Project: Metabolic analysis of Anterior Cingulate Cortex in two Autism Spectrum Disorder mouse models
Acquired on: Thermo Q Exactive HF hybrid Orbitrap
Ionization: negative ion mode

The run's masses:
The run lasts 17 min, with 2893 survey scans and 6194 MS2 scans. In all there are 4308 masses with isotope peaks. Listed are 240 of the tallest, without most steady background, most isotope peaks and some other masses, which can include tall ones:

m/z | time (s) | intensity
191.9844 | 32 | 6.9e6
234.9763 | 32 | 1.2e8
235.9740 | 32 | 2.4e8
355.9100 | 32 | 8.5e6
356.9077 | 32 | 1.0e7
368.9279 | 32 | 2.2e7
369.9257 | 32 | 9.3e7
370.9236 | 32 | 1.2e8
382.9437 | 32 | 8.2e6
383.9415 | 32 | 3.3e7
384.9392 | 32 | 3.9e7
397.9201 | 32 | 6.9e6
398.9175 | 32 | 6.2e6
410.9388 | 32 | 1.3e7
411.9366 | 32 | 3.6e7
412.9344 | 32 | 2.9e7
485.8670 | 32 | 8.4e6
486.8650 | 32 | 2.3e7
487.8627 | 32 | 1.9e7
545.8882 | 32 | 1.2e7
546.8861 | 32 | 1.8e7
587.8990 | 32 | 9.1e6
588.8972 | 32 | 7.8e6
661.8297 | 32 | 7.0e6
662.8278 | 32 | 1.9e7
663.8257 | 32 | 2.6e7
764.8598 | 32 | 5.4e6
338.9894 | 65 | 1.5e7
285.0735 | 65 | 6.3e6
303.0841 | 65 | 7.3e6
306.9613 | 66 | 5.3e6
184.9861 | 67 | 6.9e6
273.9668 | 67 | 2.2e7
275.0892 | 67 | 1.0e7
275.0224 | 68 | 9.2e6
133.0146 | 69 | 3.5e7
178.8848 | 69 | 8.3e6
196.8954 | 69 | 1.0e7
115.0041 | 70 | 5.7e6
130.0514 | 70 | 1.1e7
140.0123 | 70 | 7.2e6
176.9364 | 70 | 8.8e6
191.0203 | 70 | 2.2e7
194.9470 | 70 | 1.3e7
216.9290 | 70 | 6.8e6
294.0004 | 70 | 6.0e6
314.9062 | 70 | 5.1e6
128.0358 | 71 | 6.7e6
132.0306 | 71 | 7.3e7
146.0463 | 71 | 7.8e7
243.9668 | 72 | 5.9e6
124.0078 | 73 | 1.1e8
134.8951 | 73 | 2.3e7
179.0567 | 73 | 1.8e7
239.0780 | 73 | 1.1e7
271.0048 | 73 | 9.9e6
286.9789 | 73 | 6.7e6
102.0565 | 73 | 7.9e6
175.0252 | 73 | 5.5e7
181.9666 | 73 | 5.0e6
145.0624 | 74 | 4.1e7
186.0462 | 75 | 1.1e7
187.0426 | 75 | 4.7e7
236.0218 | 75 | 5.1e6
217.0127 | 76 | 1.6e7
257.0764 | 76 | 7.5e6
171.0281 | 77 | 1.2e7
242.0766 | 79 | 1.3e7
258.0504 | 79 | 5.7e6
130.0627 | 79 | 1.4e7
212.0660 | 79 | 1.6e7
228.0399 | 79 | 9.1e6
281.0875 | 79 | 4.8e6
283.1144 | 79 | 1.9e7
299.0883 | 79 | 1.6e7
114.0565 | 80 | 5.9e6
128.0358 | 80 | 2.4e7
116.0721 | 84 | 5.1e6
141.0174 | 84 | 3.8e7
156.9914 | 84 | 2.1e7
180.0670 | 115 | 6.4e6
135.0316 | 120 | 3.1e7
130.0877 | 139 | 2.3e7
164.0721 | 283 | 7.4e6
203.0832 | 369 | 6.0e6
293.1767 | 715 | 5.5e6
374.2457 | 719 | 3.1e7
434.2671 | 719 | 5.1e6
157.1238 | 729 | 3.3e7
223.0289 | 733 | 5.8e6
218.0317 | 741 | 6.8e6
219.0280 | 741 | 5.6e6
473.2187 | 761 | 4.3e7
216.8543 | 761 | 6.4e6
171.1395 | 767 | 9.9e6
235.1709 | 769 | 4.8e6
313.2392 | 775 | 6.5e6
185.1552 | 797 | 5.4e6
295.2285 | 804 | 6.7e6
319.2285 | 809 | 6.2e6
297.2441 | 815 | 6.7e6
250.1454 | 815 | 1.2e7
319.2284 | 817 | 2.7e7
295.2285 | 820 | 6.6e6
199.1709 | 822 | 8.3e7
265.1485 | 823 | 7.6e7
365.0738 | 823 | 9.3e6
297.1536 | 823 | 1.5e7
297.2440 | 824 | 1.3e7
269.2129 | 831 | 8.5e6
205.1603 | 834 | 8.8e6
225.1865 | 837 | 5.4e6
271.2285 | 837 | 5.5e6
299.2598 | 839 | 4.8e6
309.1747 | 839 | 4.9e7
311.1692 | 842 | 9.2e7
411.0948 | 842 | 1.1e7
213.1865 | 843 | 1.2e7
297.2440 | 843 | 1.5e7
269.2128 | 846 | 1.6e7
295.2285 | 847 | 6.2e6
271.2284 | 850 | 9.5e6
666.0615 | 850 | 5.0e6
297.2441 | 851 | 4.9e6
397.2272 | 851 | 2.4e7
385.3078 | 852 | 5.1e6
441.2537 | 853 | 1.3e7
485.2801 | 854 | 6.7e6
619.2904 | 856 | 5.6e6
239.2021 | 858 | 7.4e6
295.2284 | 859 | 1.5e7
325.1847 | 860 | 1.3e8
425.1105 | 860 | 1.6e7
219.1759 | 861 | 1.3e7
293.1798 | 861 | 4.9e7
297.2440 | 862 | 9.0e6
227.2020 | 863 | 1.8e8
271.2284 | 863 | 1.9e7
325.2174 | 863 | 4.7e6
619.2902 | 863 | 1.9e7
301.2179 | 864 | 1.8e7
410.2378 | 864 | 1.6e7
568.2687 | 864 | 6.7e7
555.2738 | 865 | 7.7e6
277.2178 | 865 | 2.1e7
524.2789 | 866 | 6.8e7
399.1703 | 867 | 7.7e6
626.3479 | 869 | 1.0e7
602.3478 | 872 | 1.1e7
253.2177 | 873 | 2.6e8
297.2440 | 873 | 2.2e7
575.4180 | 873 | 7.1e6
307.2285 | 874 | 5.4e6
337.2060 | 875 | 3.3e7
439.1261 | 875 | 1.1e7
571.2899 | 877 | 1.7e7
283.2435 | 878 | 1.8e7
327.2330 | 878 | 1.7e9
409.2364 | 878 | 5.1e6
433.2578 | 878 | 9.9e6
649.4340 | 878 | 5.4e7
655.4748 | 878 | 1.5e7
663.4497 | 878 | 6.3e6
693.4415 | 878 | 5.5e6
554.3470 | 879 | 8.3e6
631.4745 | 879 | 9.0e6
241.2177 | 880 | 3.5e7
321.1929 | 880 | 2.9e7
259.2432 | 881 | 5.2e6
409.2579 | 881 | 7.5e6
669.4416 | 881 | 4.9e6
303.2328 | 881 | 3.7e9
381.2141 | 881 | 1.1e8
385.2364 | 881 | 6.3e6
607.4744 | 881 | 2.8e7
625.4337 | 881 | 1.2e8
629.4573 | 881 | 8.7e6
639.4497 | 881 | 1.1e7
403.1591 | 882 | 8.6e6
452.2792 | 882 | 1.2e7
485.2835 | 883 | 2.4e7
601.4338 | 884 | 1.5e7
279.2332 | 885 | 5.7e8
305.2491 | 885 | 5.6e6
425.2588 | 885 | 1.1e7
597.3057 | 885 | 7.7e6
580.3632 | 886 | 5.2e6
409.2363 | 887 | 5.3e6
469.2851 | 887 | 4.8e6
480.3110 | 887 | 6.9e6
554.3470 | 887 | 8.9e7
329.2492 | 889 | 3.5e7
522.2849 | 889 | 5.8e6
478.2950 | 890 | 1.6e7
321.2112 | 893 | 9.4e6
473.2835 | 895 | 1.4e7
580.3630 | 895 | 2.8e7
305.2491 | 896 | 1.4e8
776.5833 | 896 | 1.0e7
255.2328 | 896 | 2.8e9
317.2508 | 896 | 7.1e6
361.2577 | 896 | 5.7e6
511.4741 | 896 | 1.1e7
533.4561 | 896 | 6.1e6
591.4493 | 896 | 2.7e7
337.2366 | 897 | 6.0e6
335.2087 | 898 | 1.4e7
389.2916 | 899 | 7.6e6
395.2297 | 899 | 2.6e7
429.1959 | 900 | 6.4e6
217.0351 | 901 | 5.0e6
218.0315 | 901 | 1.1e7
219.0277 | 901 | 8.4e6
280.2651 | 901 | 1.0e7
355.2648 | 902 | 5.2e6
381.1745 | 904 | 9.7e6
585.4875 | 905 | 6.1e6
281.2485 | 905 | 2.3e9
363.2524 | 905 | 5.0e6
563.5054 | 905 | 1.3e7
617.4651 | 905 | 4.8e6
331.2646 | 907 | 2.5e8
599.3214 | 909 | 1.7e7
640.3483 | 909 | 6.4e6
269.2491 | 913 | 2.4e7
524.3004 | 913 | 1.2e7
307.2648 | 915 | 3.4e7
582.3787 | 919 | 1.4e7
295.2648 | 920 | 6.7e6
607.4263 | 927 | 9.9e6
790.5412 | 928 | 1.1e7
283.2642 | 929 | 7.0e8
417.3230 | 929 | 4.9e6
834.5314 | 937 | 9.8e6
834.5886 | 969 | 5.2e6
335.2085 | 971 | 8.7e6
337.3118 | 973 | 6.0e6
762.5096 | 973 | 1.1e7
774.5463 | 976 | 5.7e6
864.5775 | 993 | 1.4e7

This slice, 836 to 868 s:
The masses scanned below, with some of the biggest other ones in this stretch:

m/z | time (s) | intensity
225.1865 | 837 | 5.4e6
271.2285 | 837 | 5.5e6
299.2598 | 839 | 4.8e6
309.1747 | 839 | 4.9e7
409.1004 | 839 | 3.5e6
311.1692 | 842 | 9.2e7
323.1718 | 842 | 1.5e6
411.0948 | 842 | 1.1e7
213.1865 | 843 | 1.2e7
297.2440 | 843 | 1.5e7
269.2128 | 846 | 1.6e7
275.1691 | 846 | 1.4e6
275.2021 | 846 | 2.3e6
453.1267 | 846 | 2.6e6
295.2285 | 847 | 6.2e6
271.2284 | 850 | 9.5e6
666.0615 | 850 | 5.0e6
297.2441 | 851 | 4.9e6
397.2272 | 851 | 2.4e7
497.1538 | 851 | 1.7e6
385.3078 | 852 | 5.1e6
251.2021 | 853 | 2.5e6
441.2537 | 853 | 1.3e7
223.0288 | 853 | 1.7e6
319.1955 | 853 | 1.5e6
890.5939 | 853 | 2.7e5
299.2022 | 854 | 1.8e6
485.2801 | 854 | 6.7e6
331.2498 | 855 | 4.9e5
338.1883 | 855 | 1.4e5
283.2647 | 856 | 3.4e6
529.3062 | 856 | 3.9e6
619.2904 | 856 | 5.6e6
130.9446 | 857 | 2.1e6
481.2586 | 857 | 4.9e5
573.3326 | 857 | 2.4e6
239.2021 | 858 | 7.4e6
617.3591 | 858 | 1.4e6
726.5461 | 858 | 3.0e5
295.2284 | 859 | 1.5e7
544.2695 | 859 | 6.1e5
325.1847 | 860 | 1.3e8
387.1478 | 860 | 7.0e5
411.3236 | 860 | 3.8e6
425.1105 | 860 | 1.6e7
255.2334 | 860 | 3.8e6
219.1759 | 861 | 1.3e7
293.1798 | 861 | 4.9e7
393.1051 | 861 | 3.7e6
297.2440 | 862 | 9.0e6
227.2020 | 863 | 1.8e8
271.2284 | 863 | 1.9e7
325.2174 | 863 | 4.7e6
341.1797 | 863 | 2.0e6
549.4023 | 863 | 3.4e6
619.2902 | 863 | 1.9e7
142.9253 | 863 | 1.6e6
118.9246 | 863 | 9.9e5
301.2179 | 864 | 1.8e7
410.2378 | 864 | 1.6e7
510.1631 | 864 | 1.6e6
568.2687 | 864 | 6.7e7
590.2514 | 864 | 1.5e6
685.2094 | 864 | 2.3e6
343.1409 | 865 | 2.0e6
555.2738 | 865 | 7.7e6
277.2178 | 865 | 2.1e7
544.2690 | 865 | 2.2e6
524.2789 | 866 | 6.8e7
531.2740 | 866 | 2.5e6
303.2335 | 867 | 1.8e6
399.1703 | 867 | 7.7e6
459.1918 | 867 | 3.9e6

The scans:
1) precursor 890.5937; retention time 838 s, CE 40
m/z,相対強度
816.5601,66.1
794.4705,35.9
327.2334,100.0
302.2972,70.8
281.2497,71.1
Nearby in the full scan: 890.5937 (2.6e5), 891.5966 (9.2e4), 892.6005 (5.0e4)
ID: [M+CH3COO]- of PC 18:1_22:6, C48H82NO8P (rule-based lipid annotation).
Assigned peaks:
  m/z 327.2334 C22H31O2-
  m/z 281.2497 C18H33O2-

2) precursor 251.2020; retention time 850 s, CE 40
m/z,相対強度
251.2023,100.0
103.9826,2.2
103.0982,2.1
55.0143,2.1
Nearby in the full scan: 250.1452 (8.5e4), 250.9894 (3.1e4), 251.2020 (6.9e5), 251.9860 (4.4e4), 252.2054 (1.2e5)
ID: The ion is C16H27O2-. A better scan would help confirm this.

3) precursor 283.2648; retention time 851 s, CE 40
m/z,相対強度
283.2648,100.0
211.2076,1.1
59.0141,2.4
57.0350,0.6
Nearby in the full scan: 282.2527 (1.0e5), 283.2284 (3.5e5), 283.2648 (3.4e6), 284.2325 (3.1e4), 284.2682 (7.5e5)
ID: The ion is C18H35O2-. May be an in-source fragment. Confidence 1.00.
Assigned peaks:
  m/z 283.2648 precursor
  m/z 211.2076 C14H27O- (loss of C4H8O)
  m/z 59.0141 C2H3O2-
  m/z 57.0350 C3H5O-

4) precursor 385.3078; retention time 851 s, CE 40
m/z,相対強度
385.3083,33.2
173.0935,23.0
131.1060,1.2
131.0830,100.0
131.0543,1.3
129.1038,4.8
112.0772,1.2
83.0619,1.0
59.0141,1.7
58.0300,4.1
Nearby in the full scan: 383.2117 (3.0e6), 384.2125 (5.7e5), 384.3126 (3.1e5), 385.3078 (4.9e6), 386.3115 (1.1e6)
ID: Likely 3-hydroxyhexadecanoyl ornithine, CCCCCCCCCCCCCC(O)CC(=O)NC(CCCN)C(=O)O or a close isomer (C21H42N2O4, [M-H]-). Confidence 0.83.
Assigned peaks:
  m/z 385.3083 precursor
  m/z 173.0935 C7H13N2O3-
  m/z 131.0830 C5H11N2O2-
  m/z 129.1038 C6H13N2O-
  m/z 58.0300 C2H4NO-
Candidates for C21H42N2O4 [M-H]-, with the chance of each:
  3-hydroxyhexadecanoyl ornithine, CCCCCCCCCCCCCC(O)CC(=O)NC(CCCN)C(=O)O (0.50)
  not listed (0.50)

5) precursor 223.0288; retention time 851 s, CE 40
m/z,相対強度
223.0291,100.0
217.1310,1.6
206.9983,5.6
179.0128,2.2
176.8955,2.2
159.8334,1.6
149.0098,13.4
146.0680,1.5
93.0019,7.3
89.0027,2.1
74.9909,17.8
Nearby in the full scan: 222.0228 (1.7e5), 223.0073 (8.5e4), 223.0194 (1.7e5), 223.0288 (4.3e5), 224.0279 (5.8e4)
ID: Tentative formulas, best first: C7H11O6S- 0.73. The first would be C7H12O6S as [M-H]-. If C7H11O6S-: fragments: 206.9983 C6H7O6S-, 149.0098 C4H5O6-, 93.0019 C2H5O2S-, 74.9909 C2H3OS-. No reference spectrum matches.

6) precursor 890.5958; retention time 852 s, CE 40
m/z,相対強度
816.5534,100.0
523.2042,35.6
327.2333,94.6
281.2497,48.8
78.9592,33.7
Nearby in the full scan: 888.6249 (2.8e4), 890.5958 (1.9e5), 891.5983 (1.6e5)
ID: phosphatidylcholine; PC 18:1_22:6; C48H82NO8P; [M+CH3COO]-.
Assigned peaks:
  m/z 327.2333 C22H31O2-
  m/z 281.2497 C18H33O2-
  m/z 78.9592 O3P-

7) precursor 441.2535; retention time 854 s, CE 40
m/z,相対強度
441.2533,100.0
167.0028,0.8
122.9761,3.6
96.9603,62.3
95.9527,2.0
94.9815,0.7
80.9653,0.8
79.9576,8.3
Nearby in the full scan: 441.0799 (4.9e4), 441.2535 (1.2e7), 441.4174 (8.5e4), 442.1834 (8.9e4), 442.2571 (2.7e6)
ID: [M-H]- of C20H42O8S; a weak lead is CCCCCCCCCCCCOCCOCCOCCOCCOS(=O)(=O)O or something close to it. Confidence 0.59.
Assigned peaks:
  m/z 441.2533 precursor
  m/z 122.9761 C2H3O4S-
  m/z 96.9603 HO4S-

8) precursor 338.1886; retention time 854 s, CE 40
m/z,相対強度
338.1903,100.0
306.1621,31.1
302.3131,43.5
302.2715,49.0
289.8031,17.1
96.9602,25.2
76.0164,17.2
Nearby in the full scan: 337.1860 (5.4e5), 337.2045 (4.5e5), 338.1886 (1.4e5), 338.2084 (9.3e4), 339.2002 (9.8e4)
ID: Tentative composition C20H24N3O2-. A better scan would help confirm this.

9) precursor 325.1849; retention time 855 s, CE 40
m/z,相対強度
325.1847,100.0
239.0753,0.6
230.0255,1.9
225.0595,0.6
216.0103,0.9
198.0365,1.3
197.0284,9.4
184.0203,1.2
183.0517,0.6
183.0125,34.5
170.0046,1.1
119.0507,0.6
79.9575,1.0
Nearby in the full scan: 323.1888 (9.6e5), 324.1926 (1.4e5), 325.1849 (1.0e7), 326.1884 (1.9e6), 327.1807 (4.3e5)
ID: The ion is C18H29O3S-. Confidence 1.00.
Assigned peaks:
  m/z 325.1847 precursor
  m/z 197.0284 C9H9O3S- (loss of C9H20)
  m/z 183.0125 C8H7O3S- (loss of C10H22)

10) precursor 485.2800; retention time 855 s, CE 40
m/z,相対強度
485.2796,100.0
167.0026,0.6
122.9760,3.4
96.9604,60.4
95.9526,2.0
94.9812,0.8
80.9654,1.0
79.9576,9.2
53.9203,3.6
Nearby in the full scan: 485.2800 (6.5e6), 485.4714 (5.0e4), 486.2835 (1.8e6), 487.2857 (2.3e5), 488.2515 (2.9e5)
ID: [M-H]- of C22H46O9S; a weak lead is C12-alkyl-5-ethoxy-sulfate, CCCCCCCCCCCCOCCOCCOCCOCCOCCOS(=O)(=O)O or something close to it. Confidence 0.51. Likely class: Organic sulfuric acids and derivatives.
Assigned peaks:
  m/z 485.2796 precursor
  m/z 122.9760 C2H3O4S-
  m/z 96.9604 HO4S-

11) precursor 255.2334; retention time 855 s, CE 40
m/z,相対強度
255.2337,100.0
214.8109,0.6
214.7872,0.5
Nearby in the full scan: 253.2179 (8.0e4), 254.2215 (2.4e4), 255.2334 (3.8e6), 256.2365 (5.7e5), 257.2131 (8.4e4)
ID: Tentative composition C16H31O2-. A better scan would help confirm this.

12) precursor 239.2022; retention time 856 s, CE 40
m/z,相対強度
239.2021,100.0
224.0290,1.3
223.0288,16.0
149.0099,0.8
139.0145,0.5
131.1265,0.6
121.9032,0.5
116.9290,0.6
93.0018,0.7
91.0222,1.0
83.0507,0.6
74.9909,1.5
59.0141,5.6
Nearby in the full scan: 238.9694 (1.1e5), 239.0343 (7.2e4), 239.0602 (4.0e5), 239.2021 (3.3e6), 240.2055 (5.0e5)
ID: C15H27O2-; most likely C15H28O2 as [M-H]-. No structure assigned.

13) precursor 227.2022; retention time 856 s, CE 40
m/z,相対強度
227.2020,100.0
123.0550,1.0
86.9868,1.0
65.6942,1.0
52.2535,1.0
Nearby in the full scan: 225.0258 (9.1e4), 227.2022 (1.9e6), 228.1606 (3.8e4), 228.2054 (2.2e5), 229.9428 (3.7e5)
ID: Tentative composition C14H27O2-. A better scan would help confirm this.

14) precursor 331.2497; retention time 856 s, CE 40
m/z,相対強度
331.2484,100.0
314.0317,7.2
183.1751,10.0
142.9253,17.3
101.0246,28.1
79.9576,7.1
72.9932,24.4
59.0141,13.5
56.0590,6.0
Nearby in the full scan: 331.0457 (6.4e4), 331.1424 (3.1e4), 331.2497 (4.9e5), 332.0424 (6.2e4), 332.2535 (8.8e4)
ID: Tentative composition C18H35O5-. Confidence 0.90.
Assigned peaks:
  m/z 331.2484 precursor
  m/z 183.1751 C12H23O- (loss of C6H12O4)
  m/z 101.0246 C4H5O3-
  m/z 72.9932 C2HO3-
  m/z 59.0141 C2H3O2-

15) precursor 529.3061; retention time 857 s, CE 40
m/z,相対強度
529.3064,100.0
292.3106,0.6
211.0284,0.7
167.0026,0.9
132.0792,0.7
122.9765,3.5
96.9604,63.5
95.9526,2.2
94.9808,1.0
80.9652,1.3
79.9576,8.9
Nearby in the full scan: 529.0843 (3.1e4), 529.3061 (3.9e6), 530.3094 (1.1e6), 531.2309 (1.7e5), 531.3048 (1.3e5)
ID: C24H49O10S-; most likely C24H50O10S as [M-H]-. No structure assigned. Confidence 0.97.
Assigned peaks:
  m/z 529.3064 precursor
  m/z 122.9765 C2H3O4S-
  m/z 96.9604 HO4S-
Candidates for C24H50O10S [M-H]-, with the chance of each:
  CCCCCCCCCCCCOCCOCCOCCOCCOCCOCCOS(=O)(=O)O (0.48)
  not listed (0.52)

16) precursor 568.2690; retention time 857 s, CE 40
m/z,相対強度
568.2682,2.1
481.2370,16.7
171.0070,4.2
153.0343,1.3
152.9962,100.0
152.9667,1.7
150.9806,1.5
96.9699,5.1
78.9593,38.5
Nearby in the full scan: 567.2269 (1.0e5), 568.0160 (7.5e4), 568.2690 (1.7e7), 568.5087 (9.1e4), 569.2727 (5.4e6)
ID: Likely the lipid LPS 22:6 (C28H44NO9P, [M-H]-). Confidence 0.87.
Assigned peaks:
  m/z 568.2682 precursor
  m/z 481.2370 C25H38O7P- (loss of C3H5NO2)
  m/z 171.0070 C3H8O6P-
  m/z 152.9962 C3H6O5P-
  m/z 96.9699 H2O4P-
  m/z 78.9593 O3P-

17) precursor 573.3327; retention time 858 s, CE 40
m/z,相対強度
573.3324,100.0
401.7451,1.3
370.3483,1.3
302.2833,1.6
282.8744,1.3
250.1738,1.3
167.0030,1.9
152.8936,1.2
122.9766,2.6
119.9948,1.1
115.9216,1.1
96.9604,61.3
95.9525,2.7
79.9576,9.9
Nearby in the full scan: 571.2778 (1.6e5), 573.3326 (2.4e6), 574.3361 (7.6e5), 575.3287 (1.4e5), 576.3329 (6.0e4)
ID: C26H53O11S-; most likely C26H54O11S as [M-H]-. No structure assigned. Confidence 0.83.
Assigned peaks:
  m/z 573.3324 precursor
  m/z 122.9766 C2H3O4S-
  m/z 96.9604 HO4S-
Candidates for C26H54O11S [M-H]-, with the chance of each:
  CCCCCCCCCCCCOCCOCCOCCOCCOCCOCCOCCOS(=O)(=O)O (0.46)
  not listed (0.54)

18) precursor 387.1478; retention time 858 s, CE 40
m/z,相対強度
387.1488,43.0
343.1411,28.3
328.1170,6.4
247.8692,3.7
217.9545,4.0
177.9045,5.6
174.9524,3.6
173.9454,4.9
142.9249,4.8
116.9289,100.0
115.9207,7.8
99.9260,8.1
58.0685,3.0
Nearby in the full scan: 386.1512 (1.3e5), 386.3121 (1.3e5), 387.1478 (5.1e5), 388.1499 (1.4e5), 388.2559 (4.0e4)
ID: Reads as iron adduct ion (FeC17H31O6-). Confidence 0.52.

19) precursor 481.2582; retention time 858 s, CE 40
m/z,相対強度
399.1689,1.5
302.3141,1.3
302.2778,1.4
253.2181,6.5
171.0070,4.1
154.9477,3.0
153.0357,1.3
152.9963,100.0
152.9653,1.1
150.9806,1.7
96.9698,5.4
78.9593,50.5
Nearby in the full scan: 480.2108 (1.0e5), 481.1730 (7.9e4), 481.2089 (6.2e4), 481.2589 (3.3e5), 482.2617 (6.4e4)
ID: Likely the lipid LPG 16:1 (C22H43O9P, [M-H]-). Confidence 0.89.
Assigned peaks:
  m/z 253.2181 C16H29O2-
  m/z 171.0070 C3H8O6P-
  m/z 152.9963 C3H6O5P-
  m/z 96.9698 H2O4P-
  m/z 78.9593 O3P-

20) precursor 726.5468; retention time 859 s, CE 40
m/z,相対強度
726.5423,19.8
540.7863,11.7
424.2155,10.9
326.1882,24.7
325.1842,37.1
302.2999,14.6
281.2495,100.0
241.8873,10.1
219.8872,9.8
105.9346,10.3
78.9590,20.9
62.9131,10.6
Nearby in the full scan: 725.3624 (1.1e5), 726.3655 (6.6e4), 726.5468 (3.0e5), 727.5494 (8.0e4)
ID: A weak lead: PE O-36:3, C41H78NO7P, [M-H]-. Confidence 0.52.
Assigned peaks:
  m/z 726.5423 precursor
  m/z 281.2495 C18H33O2-
  m/z 78.9590 O3P-

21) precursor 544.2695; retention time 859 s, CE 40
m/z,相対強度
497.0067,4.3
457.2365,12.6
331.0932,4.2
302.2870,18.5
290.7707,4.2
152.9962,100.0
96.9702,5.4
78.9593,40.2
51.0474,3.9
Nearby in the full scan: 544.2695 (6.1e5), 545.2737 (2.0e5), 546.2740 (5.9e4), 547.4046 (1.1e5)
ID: [M-H]- of LPS 20:4, C26H44NO9P. Confidence 0.94.
Assigned peaks:
  m/z 457.2365 C23H38O7P- (loss of C3H5NO2)
  m/z 302.2870 C21H36N-
  m/z 152.9962 C3H6O5P-
  m/z 96.9702 H2O4P-
  m/z 78.9593 O3P-

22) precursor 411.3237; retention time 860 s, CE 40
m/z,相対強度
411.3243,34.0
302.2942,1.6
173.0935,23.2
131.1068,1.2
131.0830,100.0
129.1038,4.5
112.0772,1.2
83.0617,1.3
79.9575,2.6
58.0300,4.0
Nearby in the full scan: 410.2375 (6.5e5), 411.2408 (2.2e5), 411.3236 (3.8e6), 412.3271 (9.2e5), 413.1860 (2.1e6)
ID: C23H43N2O4-; most likely C23H44N2O4 as [M-H]-. No structure assigned. Confidence 0.99.
Assigned peaks:
  m/z 411.3243 precursor
  m/z 173.0935 C7H13N2O3-
  m/z 131.0830 C5H11N2O2-
  m/z 129.1038 C6H13N2O-

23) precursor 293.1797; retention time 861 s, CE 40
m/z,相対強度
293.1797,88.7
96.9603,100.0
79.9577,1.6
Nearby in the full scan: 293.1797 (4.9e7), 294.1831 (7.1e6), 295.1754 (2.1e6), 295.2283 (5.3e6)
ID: C14H29O4S-; most likely C14H30O4S as [M-H]-. No structure assigned. Confidence 0.98.
Assigned peaks:
  m/z 293.1797 precursor
  m/z 96.9603 HO4S- (loss of C14H28)

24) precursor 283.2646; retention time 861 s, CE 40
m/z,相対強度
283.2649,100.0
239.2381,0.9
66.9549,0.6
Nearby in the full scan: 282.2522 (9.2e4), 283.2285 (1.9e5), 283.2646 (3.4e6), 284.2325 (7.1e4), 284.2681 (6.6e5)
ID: The ion is C18H35O2-. A better scan would help confirm this. Confidence 0.97.
Assigned peaks:
  m/z 283.2649 precursor
  m/z 239.2381 C16H31O- (loss of C2H4O)
Candidates for C18H36O2 [M-H]-, with the chance of each:
  stearic acid, CCCCCCCCCCCCCCCCCC(=O)O (0.25)
  octadec-4-ene-1,3-diol, CCCCCCCCCCCCCC=CC(O)CCO (0.03)
  not listed (0.72)

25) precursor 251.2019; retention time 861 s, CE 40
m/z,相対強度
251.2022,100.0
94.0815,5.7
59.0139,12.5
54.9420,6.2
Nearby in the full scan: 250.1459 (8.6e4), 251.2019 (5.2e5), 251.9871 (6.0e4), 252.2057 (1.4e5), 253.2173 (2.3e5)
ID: Tentative composition C16H27O2-. Confidence 0.51.
Assigned peaks:
  m/z 251.2022 precursor
  m/z 59.0139 C2H3O2- (loss of C14H24)
Candidates for C16H28O2 [M-H]-, with the chance of each:
  tetradeca-9,12-dienyl acetate, CC=CCC=CCCCCCCCCOC(C)=O (0.26)
  not listed (0.74)

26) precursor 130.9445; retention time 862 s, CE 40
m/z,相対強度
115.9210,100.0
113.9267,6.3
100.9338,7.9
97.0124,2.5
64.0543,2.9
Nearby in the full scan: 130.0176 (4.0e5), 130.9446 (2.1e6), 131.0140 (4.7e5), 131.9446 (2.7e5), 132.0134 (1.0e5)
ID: Reads as inorganic or metal-containing ion. Confidence 0.80.

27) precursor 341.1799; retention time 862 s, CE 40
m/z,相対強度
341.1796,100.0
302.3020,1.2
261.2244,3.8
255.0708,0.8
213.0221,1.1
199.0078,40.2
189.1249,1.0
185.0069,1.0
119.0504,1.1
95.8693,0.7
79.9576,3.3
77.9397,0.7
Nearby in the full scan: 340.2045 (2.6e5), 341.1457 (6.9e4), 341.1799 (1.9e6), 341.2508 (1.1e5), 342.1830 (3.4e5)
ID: The ion is C18H29O4S-. Confidence 1.00.
Assigned peaks:
  m/z 341.1796 precursor
  m/z 199.0078 C8H7O4S- (loss of C10H22)

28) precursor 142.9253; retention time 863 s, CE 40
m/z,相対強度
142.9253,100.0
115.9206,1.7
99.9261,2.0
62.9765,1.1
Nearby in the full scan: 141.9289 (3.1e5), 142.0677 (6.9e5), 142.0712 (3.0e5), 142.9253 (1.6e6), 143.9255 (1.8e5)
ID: Tentative composition C3BrN2-. A better scan would help confirm this.

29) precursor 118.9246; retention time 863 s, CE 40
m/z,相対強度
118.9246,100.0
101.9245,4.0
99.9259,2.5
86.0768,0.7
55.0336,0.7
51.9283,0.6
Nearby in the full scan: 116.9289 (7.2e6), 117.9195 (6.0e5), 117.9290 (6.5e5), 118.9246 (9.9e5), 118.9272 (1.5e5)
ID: Reads as inorganic or metal-containing ion. Confidence 0.65.

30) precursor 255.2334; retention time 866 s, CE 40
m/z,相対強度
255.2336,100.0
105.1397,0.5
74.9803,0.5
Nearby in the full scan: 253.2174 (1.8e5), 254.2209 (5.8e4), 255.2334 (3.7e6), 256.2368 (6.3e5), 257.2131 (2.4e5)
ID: Tentative composition C16H31O2-. A better scan would help confirm this.

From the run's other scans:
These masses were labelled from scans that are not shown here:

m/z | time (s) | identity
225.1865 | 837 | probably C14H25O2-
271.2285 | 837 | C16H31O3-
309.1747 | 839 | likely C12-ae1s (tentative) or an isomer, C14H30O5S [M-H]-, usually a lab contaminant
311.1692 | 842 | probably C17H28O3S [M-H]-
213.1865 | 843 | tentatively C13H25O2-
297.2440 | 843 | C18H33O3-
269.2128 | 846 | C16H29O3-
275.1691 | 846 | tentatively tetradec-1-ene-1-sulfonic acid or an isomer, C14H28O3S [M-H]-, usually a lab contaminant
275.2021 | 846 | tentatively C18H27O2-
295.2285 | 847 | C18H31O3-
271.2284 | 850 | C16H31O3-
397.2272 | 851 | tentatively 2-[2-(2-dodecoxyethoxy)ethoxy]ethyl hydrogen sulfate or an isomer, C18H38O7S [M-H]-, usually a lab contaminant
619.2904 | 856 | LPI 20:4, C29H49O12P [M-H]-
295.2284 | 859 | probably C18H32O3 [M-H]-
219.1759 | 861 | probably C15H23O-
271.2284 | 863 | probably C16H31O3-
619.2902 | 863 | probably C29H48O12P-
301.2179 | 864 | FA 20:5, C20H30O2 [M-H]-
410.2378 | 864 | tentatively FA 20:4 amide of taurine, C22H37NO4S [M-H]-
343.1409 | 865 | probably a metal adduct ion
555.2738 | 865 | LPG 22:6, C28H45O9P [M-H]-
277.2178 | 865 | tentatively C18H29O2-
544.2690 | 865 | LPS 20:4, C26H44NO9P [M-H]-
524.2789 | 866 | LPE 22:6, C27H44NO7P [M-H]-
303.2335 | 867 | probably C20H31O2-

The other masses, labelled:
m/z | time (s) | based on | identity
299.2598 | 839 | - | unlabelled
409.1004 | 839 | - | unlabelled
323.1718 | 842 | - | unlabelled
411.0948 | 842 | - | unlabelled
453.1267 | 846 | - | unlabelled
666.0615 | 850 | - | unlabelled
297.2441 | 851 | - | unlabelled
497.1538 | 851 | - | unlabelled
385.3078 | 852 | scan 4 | likely 3-hydroxyhexadecanoyl ornithine or an isomer, C21H42N2O4 [M-H]-
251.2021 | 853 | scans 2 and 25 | probably C16H27O2-
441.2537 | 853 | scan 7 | tentatively CCCCCCCCCCCCOCCOCCOCCOCCOS(=O)(=O)O or an isomer, C20H42O8S [M-H]-, usually a lab contaminant
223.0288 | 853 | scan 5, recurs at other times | unlabelled (perhaps background, or a peak's tail)
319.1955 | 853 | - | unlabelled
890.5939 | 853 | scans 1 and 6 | PC 18:1_22:6, C48H82NO8P [M+CH3COO]-
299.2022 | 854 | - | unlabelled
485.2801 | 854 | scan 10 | tentatively C12-alkyl-5-ethoxy-sulfate or an isomer, C22H46O9S [M-H]-, usually a lab contaminant
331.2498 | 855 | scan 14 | tentatively C18H35O5-
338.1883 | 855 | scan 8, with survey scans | probably an isotope peak of 337.1858, and not the ion that its scan alone suggests
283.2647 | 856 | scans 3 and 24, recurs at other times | C18H35O2- (perhaps background, or a peak's tail)
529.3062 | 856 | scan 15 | probably C24H50O10S [M-H]-
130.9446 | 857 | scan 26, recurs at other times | probably an inorganic or metal-containing ion (perhaps background, or a peak's tail)
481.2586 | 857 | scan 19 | likely LPG 16:1, C22H43O9P [M-H]-
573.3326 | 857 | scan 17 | probably C26H54O11S [M-H]-
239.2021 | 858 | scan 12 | probably C15H28O2 [M-H]-
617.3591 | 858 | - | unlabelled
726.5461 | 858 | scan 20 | tentatively PE O-36:3, C41H78NO7P [M-H]-
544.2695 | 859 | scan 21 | LPS 20:4, C26H44NO9P [M-H]-
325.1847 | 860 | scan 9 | C18H29O3S-
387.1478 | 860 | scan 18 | probably an iron adduct ion
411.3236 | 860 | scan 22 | probably C23H44N2O4 [M-H]-
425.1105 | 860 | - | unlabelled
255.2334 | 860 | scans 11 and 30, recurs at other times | tentatively C16H31O2- (perhaps background, or a peak's tail)
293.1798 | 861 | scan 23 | probably C14H30O4S [M-H]-
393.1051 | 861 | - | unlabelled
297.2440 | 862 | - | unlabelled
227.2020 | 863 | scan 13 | tentatively C14H27O2-
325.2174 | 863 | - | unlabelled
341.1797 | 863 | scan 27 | C18H29O4S-
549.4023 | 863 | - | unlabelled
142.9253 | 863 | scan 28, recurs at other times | tentatively C3BrN2- (perhaps background, or a peak's tail)
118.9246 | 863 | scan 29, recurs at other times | probably an inorganic or metal-containing ion (perhaps background, or a peak's tail)
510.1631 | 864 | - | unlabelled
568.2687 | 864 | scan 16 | likely LPS 22:6, C28H44NO9P [M-H]-
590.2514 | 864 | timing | probably [M+Na-2H]- of the molecule that gives 568.2687 (likely LPS 22:6)
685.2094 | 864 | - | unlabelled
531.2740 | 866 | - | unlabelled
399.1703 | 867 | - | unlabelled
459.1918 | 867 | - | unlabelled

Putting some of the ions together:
- At 864 s, 2 masses probably come from one molecule, likely LPS 22:6 (C28H44NO9P): 568.2687 [M-H]- and 590.2514 [M+Na-2H]-.